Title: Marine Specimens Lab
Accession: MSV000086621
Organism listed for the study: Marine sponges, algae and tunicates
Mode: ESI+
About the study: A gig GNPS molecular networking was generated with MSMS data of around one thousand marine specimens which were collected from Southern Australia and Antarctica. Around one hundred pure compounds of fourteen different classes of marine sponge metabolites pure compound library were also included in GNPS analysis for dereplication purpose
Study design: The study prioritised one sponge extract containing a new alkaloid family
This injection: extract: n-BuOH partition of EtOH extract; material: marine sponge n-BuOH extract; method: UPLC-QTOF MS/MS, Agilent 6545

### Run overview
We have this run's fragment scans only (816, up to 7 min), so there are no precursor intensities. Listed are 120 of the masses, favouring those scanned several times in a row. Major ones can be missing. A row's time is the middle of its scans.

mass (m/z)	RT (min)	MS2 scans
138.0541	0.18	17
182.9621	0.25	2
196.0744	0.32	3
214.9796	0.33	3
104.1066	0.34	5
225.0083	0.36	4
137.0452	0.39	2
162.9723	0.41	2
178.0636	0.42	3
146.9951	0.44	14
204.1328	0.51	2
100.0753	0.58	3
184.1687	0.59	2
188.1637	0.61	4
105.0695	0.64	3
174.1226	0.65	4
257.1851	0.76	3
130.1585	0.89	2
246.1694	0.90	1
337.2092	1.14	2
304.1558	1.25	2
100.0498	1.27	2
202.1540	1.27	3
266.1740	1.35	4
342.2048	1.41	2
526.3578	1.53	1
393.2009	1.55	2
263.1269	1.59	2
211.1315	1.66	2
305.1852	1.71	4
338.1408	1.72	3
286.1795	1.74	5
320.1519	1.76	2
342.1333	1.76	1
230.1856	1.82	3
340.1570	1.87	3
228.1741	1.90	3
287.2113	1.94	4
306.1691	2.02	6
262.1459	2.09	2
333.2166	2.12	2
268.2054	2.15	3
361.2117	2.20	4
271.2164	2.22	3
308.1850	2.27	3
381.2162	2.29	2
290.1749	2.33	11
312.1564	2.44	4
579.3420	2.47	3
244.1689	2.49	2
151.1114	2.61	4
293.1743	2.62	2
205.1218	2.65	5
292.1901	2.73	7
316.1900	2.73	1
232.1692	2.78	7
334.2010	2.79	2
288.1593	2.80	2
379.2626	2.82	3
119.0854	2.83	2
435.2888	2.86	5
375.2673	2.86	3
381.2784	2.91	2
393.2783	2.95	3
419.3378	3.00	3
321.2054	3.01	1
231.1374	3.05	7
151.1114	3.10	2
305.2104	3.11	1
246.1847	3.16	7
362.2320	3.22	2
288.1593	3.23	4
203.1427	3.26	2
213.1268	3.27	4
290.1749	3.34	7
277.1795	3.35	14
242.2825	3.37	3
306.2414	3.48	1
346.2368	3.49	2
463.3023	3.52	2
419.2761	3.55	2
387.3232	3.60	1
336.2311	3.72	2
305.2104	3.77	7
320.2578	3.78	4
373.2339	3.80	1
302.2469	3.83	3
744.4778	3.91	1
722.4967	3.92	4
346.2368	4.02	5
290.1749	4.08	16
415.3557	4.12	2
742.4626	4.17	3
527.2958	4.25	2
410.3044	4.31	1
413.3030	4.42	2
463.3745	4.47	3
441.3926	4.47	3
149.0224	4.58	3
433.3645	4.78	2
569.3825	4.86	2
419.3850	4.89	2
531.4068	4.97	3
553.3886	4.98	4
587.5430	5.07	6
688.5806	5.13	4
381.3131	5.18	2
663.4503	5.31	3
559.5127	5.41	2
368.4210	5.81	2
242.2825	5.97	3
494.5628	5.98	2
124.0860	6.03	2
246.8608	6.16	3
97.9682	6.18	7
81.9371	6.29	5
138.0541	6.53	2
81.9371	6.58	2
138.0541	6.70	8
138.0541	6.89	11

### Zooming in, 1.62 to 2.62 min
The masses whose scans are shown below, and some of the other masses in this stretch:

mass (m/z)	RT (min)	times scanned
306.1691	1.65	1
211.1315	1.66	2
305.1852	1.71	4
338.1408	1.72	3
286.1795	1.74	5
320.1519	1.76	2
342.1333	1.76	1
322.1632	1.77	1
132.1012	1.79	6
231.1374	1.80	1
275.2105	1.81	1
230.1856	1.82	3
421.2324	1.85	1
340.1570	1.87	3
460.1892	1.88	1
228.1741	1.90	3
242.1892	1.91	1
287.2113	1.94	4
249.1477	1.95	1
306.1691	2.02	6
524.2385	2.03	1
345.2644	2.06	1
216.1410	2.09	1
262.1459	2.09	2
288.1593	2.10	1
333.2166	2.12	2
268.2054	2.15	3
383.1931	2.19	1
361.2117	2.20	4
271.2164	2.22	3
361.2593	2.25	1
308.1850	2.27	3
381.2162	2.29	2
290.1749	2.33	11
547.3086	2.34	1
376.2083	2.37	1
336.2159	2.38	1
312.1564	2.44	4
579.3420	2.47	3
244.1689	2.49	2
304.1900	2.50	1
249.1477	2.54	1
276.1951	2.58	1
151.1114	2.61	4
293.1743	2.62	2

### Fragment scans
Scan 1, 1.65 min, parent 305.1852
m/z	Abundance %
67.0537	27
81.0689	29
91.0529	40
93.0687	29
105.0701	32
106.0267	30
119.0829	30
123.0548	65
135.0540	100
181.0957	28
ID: Ranked ion formulas (unconfirmed): C17H25N2O3+ 0.35. Small ions: 105.0701 C8H9+.

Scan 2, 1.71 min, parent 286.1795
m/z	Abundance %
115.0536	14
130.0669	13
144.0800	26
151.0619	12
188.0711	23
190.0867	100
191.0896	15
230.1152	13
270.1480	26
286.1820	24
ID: Likely formula C18H23NO2 ([M+H]+, ion C18H24NO2+). Confidence 0.81.
Fragment ions: 115.0536 = C9H7+ (C9H17NO2 lost); 144.0800 = C10H10N+ (C8H14O2 lost); 188.0711 = C11H10NO2+ (C7H14 lost); 190.0867 = C11H12NO2+ (C7H12 lost); 230.1152 = C14H16NO2+ (C4H8 lost); 270.1480 = C17H20NO2+ (CH4 lost); 286.1820 = C18H24NO2+ (precursor)

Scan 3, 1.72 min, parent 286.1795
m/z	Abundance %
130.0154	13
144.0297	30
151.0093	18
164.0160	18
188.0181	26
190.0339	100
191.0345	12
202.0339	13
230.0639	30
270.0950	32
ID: Ion formula probably C18H24NO2+. This scan alone may not settle the call. Much of the strong signal is not assigned to this ion.

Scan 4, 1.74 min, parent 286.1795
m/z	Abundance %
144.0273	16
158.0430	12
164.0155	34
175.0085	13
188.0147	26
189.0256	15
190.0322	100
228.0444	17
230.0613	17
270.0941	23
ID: Ion formula probably C18H24NO2+. This scan alone may not settle the call. Much of the strong signal is not assigned to this ion.

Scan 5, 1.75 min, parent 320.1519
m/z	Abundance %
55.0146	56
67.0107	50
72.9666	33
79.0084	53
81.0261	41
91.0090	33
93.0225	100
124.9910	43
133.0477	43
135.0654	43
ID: No confident match or formula.

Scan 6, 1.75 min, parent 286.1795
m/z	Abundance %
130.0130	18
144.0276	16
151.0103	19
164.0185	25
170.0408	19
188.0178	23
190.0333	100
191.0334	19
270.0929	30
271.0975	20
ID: Ion formula probably C18H24NO2+. This scan alone may not settle the call. Much of the strong signal is not assigned to this ion.

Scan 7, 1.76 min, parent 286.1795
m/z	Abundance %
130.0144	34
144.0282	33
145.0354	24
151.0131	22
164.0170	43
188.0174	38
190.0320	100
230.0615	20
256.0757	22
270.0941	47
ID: Ion formula probably C18H24NO2+. This scan alone may not settle the call. Much of the strong signal is not assigned to this ion.

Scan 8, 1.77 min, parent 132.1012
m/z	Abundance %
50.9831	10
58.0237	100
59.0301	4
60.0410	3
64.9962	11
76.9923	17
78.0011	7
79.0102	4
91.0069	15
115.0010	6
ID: Ion formula probably C6H14NO2+. Much of the strong signal is not assigned to this ion.

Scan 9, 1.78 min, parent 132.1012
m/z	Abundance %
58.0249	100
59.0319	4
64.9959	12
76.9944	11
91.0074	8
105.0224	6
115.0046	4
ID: Ion formula probably C6H14NO2+. Much of the strong signal is not assigned to this ion.

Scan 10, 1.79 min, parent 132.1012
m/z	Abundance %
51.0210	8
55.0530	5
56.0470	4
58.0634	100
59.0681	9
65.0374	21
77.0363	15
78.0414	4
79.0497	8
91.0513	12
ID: Ion formula probably C6H14NO2+. This scan alone may not settle the call. Much of the strong signal is not assigned to this ion.

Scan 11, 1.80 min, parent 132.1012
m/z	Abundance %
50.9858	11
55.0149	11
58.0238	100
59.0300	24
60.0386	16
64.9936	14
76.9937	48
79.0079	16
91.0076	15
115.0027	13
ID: Ion formula probably C6H14NO2+. Much of the strong signal is not assigned to this ion.

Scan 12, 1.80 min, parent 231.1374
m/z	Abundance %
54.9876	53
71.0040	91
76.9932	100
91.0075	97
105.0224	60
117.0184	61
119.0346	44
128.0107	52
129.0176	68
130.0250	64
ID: Ion formula probably C15H19O2+. The call may need more than this one scan. Much of the strong signal is not assigned to this ion.

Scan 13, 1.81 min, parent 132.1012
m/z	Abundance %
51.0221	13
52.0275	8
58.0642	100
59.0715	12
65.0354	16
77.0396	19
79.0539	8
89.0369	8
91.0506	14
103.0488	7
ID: Likely formula C6H13NO2 ([M+H]+, ion C6H14NO2+). This scan alone may not settle the call. Confidence 0.82.
Fragment ions: 51.0221 = C4H3+; 58.0642 = C3H8N+ (C3H6O2 lost); 79.0539 = C6H7+ (2 H2O + NH3 lost)

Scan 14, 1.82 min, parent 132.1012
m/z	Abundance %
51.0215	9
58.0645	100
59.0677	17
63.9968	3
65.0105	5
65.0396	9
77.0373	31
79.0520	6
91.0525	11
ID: Likely formula C6H13NO2 ([M+H]+, ion C6H14NO2+). This scan alone may not settle the call. Confidence 0.82.
Fragment ions: 51.0215 = C4H3+; 58.0645 = C3H8N+ (C3H6O2 lost); 65.0396 = C5H5+

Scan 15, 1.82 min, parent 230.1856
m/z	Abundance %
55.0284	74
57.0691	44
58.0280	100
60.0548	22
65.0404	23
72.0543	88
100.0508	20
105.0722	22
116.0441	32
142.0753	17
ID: Likely formula C11H23N3O2 ([M+H]+, ion C11H24N3O2+). Confidence 0.73.
Structure candidates for C11H23N3O2 [M+H]+, most likely first: octyl 2-(diaminomethylideneamino)acetate, CCCCCCCCOC(=O)CN=C(N)N 0.15; other 0.85
Fragment ions: 55.0284 = C2H3N2+ (C9H21NO2 lost); 57.0691 = C4H9+ (C7H15N3O2 lost); 58.0280 = C2H4NO+ (C9H20N2O lost); 100.0508 = C3H6N3O+ (C8H18O lost); 116.0441 = C3H6N3O2+ (C8H18 lost)

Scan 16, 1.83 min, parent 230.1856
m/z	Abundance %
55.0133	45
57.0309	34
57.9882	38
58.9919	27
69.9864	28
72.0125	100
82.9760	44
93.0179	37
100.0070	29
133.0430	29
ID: Ion formula probably C11H24N3O2+. This scan alone may not settle the call. Much of the strong signal is not assigned to this ion.

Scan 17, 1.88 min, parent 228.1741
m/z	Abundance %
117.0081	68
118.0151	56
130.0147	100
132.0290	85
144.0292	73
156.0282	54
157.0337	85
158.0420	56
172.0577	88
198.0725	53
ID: Ion formula probably C16H22N+. This scan alone may not settle the call. Much of the strong signal is not assigned to this ion.

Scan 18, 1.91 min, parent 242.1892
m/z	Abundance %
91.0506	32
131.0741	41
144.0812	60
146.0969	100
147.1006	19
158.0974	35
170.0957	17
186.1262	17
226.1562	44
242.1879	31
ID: Likely formula C17H23N ([M+H]+, ion C17H24N+). Confidence 0.73.
Fragment ions: 144.0812 = C10H10N+ (C7H14 lost); 146.0969 = C10H12N+ (C7H12 lost); 158.0974 = C11H12N+ (C6H12 lost); 170.0957 = C12H12N+ (C5H12 lost); 186.1262 = C13H16N+ (C4H8 lost); 242.1879 = C17H24N+ (precursor)

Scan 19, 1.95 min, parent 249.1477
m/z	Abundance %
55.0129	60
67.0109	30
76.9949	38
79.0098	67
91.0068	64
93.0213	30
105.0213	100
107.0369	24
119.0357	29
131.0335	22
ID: Composition C15H21O3+; not identified further. This scan alone may not settle the call. Much of the strong signal is not assigned to this ion.

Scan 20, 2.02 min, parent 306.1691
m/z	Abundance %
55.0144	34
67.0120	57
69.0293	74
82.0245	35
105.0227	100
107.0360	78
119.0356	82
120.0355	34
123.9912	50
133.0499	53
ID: Ion formula probably C17H24NO4+. This scan alone may not settle the call. Much of the strong signal is not assigned to this ion.

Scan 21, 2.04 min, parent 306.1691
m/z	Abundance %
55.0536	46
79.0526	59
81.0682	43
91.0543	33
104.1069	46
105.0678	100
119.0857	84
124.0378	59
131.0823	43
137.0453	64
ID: Ion formula probably C17H24NO4+. Confidence 0.71.
Fragment ions: 55.0536 = C4H7+; 79.0526 = C6H7+; 91.0543 = C7H7+; 104.1069 = C5H14NO+; 119.0857 = C9H11+ (C8H13NO4 lost); 124.0378 = C6H6NO2+ (C11H18O2 lost)

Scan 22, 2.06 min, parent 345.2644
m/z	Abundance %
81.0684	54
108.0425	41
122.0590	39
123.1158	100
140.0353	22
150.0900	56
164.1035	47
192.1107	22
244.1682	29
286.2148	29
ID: No confident match or formula.

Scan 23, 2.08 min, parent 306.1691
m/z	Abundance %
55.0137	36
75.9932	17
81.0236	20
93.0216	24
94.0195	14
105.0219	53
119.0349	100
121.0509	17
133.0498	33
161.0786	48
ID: Ion formula probably C17H24NO4+. This scan alone may not settle the call. Confidence 0.69.
Fragment ions: 119.0349 = C4H7O4+ (C13H17N lost); 121.0509 = C4H9O4+ (C13H15N lost); 133.0498 = C5H9O4+ (C12H15N lost)

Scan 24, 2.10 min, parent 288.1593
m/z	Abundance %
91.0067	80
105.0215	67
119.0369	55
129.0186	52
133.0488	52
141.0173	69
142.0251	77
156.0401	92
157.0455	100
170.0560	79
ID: Ion formula probably C17H22NO3+. This scan alone may not settle the call. Much of the strong signal is not assigned to this ion.

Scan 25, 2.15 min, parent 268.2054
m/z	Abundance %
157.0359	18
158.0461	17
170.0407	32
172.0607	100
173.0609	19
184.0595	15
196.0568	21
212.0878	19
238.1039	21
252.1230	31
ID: Ion formula probably C19H26N+. This scan alone may not settle the call. Much of the strong signal is not assigned to this ion.

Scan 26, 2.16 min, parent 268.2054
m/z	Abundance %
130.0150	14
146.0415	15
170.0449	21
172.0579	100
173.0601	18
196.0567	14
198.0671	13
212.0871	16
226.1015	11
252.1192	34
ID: Ion formula probably C19H26N+. This scan alone may not settle the call. Much of the strong signal is not assigned to this ion.

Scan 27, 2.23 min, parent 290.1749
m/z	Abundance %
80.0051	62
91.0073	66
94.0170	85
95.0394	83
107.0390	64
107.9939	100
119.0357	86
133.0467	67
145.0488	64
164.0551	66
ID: Ion formula probably C17H24NO3+. This scan alone may not settle the call. Much of the strong signal is not assigned to this ion.

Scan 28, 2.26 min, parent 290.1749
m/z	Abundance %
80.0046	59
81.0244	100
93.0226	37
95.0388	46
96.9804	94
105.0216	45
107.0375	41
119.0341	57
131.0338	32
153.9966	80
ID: Ion formula probably C17H24NO3+. This scan alone may not settle the call. Much of the strong signal is not assigned to this ion.

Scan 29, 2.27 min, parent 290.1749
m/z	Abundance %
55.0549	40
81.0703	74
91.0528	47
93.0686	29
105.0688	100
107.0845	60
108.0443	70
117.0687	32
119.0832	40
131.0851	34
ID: Ion formula probably C17H24NO3+. Confidence 0.63.
Fragment ions: 55.0549 = C4H7+; 81.0703 = C6H9+; 91.0528 = C7H7+ (C10H17NO3 lost); 93.0686 = C7H9+ (C10H15NO3 lost); 105.0688 = C8H9+ (C9H15NO3 lost); 107.0845 = C8H11+ (C9H13NO3 lost); 108.0443 = C6H6NO+ (C11H18O2 lost); 117.0687 = C9H9+ (C8H15NO3 lost); 131.0851 = C10H11+ (C7H13NO3 lost)

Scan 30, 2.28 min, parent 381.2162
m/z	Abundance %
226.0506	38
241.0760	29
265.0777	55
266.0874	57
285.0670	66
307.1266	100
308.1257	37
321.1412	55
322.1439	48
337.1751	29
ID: Mass differences fit C3H9N to 322.1439.

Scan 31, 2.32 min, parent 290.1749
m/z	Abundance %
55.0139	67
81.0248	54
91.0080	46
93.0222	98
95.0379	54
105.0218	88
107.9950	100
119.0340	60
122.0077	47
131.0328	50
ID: Ion formula probably C17H24NO3+. This scan alone may not settle the call. Much of the strong signal is not assigned to this ion.

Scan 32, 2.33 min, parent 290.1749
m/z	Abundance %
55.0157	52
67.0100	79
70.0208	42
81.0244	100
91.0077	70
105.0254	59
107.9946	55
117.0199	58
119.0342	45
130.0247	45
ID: Ion formula probably C17H24NO3+. This scan alone may not settle the call. Much of the strong signal is not assigned to this ion.

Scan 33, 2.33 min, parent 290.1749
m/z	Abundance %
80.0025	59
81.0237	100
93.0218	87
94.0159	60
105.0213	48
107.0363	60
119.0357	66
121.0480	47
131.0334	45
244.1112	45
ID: Ion formula probably C17H24NO3+. This scan alone may not settle the call. Much of the strong signal is not assigned to this ion.

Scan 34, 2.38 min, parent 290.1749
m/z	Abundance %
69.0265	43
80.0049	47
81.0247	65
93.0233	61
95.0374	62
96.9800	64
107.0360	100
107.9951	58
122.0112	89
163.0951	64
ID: Ion formula probably C17H24NO3+. This scan alone may not settle the call. Much of the strong signal is not assigned to this ion.

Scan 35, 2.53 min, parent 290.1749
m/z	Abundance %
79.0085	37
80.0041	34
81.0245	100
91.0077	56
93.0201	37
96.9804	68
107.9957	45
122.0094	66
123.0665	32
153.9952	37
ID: Ion formula probably C17H24NO3+. This scan alone may not settle the call. Much of the strong signal is not assigned to this ion.

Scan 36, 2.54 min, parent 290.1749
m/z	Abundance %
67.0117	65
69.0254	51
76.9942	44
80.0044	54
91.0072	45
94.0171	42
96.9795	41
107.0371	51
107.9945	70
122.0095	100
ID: Ion formula probably C17H24NO3+. This scan alone may not settle the call. Much of the strong signal is not assigned to this ion.

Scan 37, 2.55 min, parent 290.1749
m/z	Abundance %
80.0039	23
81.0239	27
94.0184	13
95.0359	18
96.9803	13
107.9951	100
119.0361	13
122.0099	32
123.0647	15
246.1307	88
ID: Ion formula probably C17H24NO3+. This scan alone may not settle the call. Much of the strong signal is not assigned to this ion.

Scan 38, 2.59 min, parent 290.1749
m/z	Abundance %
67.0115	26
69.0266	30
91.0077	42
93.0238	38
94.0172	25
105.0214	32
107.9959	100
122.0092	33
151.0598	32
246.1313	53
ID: Ion formula probably C17H24NO3+. This scan alone may not settle the call. Much of the strong signal is not assigned to this ion.

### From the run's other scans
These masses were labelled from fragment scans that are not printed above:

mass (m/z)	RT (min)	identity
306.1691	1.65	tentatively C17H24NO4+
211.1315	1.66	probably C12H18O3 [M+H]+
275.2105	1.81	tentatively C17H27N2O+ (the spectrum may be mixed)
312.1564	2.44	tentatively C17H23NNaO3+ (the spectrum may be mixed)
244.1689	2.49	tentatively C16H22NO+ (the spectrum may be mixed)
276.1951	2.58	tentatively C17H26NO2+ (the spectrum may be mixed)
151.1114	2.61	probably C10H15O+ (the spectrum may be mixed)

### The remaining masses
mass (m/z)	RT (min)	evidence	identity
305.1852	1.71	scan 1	unknown
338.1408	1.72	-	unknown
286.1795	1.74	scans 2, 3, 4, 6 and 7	probably C18H23NO2 [M+H]+
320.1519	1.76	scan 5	unknown
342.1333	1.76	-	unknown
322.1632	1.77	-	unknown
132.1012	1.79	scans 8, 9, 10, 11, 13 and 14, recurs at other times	probably C6H13NO2 [M+H]+ (perhaps background, or a peak's tail)
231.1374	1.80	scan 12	tentatively C15H19O2+ (the spectrum may be mixed)
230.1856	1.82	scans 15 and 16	probably C11H23N3O2 [M+H]+
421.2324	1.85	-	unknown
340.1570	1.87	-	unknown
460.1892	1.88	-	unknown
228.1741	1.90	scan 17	tentatively C16H22N+ (the spectrum may be mixed)
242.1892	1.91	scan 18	probably C17H23N [M+H]+
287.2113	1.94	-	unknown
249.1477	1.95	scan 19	probably C15H21O3+ (the spectrum may be mixed)
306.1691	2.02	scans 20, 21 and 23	tentatively C17H24NO4+ (the spectrum may be mixed)
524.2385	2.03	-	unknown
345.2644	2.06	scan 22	unknown
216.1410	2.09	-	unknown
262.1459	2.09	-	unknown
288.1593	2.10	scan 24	tentatively C17H22NO3+ (the spectrum may be mixed)
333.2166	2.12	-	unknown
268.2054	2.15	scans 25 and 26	tentatively C19H26N+ (the spectrum may be mixed)
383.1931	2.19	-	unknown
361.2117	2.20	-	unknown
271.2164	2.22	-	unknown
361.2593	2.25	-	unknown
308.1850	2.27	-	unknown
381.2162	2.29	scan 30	unknown
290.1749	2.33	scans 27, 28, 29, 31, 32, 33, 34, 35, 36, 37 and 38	tentatively C17H24NO3+ (the spectrum may be mixed)
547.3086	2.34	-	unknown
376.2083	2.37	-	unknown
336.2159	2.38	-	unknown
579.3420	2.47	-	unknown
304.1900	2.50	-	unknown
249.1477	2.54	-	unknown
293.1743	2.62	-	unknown